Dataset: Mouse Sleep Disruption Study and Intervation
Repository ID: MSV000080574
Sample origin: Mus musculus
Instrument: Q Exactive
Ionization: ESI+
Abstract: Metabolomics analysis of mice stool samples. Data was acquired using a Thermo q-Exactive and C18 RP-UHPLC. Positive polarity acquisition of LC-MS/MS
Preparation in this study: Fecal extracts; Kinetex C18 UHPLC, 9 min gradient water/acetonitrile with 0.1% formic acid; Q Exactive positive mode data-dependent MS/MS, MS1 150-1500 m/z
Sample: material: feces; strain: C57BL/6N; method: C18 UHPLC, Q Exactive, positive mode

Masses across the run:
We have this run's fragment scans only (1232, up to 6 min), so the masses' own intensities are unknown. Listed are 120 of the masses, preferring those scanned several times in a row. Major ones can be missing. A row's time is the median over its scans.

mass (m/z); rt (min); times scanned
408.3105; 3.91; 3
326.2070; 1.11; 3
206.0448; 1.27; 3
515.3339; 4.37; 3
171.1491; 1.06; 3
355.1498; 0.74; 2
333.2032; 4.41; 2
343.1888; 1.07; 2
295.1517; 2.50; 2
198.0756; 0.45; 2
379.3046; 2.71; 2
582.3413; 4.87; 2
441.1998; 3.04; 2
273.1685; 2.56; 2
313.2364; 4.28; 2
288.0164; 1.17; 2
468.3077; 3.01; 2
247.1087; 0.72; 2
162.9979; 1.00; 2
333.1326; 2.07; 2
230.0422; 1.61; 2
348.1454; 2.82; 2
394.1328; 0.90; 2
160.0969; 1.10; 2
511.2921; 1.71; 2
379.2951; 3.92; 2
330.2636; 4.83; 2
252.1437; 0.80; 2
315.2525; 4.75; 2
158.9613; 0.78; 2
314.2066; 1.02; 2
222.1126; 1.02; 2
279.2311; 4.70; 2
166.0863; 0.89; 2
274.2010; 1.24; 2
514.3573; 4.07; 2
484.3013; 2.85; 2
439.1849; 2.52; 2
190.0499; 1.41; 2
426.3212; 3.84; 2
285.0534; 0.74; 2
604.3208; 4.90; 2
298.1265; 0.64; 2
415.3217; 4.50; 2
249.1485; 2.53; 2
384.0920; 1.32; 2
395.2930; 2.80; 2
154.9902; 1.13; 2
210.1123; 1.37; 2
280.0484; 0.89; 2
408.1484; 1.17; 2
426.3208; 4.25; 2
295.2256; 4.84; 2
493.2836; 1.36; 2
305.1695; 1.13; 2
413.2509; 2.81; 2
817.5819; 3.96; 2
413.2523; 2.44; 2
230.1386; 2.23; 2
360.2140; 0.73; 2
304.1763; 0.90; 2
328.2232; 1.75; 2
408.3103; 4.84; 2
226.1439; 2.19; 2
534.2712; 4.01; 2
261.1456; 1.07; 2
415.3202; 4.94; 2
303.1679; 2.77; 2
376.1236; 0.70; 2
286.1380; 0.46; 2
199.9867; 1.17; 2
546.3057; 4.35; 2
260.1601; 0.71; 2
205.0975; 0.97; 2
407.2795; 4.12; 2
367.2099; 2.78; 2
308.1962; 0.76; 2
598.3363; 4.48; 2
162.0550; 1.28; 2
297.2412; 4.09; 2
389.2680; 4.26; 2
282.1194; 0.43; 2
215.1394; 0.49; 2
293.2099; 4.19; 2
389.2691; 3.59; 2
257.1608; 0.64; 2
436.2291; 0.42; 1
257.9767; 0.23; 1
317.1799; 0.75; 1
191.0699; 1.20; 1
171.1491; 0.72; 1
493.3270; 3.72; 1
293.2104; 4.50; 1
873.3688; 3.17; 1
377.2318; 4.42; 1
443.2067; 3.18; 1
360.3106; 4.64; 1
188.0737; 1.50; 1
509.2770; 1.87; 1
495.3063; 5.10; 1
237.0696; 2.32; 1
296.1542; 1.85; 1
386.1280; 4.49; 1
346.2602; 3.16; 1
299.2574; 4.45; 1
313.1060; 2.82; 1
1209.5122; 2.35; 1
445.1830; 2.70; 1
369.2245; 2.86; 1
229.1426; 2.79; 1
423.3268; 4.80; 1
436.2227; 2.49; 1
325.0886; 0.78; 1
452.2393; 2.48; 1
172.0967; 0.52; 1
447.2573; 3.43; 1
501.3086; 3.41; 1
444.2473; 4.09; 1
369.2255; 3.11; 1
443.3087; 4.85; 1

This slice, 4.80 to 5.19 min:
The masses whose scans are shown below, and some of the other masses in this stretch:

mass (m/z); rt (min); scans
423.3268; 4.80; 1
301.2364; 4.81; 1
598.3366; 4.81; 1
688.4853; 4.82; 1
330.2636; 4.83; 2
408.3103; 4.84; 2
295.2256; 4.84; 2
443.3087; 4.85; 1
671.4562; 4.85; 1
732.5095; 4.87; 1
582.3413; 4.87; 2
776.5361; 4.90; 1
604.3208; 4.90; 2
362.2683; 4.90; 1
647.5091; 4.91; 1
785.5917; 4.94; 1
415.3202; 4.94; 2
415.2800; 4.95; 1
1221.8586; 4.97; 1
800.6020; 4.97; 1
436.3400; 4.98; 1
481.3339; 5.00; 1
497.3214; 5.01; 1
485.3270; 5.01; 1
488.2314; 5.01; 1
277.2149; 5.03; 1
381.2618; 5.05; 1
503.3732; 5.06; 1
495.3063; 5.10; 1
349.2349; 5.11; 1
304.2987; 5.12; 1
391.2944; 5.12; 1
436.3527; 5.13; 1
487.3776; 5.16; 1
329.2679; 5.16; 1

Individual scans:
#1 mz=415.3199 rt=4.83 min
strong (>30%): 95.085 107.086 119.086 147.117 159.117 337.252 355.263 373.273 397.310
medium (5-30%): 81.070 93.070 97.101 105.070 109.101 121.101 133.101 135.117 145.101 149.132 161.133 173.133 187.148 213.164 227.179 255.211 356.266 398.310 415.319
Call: Level 3: related to the [M+H-2H2O]+ ion of Muricholic acid, CC(CCC(=O)O)C1CCC2C3C(O)C(O)C4CC(O)CCC4(C)C3CCC12C, with +C3H6 (+42.0470 Da). 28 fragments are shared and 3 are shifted. That gives C27H43O3+. The scaffold is a hypothesis.

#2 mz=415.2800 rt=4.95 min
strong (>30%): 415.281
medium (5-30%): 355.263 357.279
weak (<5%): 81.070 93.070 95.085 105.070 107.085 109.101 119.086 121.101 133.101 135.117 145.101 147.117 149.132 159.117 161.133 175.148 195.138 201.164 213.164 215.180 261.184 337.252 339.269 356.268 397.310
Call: [M+Na]+ of C24H40O4; probably ChenoDeoxyCholic acid, CC(CCC(=O)O)C1CCC2C3C(O)CC4CC(O)CCC4(C)C3CCC12C or a near isomer.

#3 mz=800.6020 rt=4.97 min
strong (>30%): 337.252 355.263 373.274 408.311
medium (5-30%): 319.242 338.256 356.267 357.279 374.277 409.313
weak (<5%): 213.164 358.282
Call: Best ion formula, uncertain: C48H82NO8+. Another ion of the same compound would help confirm this.

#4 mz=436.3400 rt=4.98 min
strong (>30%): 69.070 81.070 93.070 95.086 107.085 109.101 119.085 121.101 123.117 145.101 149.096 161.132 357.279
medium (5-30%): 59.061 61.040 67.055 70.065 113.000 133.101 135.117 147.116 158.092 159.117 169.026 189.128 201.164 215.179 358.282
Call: The ion is C26H46NO4+. A better scan would help confirm this.

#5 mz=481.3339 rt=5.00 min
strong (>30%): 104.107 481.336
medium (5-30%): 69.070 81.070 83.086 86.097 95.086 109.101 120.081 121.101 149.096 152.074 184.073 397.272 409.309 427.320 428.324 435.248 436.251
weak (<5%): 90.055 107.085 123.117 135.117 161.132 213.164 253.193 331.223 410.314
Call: By mass alone: 121.101 C9H13+, 120.081 C8H10N+, 104.107 C5H14NO+, 95.086 C7H11+, 81.070 C6H9+.

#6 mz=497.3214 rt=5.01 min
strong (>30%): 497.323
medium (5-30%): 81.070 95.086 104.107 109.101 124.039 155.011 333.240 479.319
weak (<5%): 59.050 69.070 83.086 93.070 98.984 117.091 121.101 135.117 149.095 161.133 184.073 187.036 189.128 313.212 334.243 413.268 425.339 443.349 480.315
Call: By mass alone: 121.101 C9H13+, 109.101 C8H13+, 104.107 C5H14NO+, 95.086 C7H11+, 81.070 C6H9+.

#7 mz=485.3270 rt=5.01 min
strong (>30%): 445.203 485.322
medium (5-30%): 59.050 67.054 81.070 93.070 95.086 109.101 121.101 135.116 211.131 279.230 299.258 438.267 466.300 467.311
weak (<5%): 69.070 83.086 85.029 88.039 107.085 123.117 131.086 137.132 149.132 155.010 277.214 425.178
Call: By mass alone: 109.101 C8H13+, 95.086 C7H11+, 81.070 C6H9+, 67.054 C5H7+, 59.050 C3H7O+.

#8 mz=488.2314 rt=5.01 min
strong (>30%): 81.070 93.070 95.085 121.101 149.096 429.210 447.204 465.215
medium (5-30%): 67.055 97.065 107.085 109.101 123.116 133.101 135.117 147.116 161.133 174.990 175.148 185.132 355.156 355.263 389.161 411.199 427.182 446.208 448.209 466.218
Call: By mass alone: 121.101 C9H13+, 109.101 C8H13+, 95.085 C7H11+, 93.070 C7H9+, 81.070 C6H9+.

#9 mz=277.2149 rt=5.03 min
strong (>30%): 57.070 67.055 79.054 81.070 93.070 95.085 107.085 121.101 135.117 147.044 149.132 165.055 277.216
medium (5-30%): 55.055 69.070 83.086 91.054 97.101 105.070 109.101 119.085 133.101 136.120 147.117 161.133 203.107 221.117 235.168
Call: Lipid FA 18:3;O (C18H30O3, [M+H-H2O]+), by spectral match. The places of the oxygens and of any double bond are not determined.

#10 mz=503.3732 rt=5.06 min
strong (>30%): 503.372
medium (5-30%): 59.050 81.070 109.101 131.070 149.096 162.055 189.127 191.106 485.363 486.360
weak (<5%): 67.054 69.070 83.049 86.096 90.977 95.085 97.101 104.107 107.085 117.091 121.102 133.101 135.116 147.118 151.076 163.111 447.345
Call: Precursor ion composition C31H51O5+; no structure assigned.

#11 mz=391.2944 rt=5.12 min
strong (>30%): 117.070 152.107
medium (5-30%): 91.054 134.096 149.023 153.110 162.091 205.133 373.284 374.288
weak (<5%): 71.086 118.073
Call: Likely formula C23H38N2O3 ([M+H]+, ion C23H39N2O3+). Likely class: Carboxylic acids and derivatives.
Candidates for C23H38N2O3 [M+H]+, with the chance of each: CCCCCCCCCCC(=O)NC(C)C(=O)NC(CO)Cc1ccccc1 (in silico) (0.16); something else (0.84)

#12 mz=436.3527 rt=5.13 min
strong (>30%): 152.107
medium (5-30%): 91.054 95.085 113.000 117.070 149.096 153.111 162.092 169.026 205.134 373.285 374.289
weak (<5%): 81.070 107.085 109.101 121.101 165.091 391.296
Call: Likely formula C25H42N2O3 ([M+NH4]+, ion C25H46N3O3+).

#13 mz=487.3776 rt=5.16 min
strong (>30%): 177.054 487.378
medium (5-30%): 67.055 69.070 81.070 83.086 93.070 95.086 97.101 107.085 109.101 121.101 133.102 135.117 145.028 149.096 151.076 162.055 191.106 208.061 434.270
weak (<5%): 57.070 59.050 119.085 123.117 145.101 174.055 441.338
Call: The ion is C31H51O4+.

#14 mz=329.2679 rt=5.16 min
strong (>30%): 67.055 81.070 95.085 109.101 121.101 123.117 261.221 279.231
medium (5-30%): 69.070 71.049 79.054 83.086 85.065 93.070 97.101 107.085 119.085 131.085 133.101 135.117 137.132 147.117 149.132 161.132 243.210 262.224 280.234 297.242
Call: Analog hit: 8-hydroxy-8-(3-octyloxiran-2-yl)octanoic acid | CCCCCCCCC1OC1C(O)CCCCCCC(=O)O | [M+H]+ | delta +14.0157 | +CH2. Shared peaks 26, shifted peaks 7. That gives C19H36O4 ([M+H]+). Suggests one more CH2 (methylated form or homolog). Treat the relationship as a lead only.

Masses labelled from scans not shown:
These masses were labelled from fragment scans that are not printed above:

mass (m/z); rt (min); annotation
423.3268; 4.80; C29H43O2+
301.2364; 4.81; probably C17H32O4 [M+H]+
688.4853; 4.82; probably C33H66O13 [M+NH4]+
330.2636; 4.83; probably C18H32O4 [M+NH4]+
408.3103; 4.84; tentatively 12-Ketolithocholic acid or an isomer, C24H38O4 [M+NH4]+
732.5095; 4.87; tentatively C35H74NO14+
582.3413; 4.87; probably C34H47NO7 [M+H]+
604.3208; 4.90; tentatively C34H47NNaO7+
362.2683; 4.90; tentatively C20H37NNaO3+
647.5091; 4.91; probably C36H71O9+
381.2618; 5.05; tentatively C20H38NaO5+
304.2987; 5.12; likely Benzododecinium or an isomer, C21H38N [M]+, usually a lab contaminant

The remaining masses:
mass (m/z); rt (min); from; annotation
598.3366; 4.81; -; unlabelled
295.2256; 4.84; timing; probably [M+H-H2O]+ of the molecule that gives 330.2636 (C18H32O4)
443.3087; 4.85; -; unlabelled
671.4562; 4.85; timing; probably [M+H]+ of the molecule that gives 688.4853 (C33H66O13)
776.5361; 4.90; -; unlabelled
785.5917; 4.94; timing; probably [2M+H]+ of the molecule that gives 415.2800 (likely ChenoDeoxyCholic acid or an isomer)
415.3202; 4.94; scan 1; C27H43O3+
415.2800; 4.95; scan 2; likely ChenoDeoxyCholic acid or an isomer, C24H40O4 [M+Na]+
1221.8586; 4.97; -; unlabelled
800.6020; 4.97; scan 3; tentatively C48H82NO8+
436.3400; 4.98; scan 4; probably C26H46NO4+
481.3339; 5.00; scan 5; unlabelled
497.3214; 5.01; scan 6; unlabelled
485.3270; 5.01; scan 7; unlabelled
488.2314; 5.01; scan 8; unlabelled
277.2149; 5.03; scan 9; putatively FA 18:3;O, C18H30O3 [M+H-H2O]+
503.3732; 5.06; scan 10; C31H51O5+
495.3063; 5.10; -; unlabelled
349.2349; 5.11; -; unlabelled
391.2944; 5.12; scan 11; probably C23H38N2O3 [M+H]+
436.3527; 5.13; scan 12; probably C25H42N2O3 [M+NH4]+
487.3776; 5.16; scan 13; C31H51O4+
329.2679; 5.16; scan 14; probably C19H36O4 [M+H]+

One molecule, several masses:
- At 4.82 min, 2 masses probably come from one molecule, C33H66O13: 688.4853 [M+NH4]+ and 671.4562 [M+H]+.
- At 4.83 min, 2 masses probably come from one molecule, C18H32O4: 330.2636 [M+NH4]+ and 295.2256 [M+H-H2O]+.
- At 4.95 min, 2 masses probably come from one molecule, likely ChenoDeoxyCholic acid or an isomer (C24H40O4): 415.2800 [M+Na]+ and 785.5917 [2M+H]+.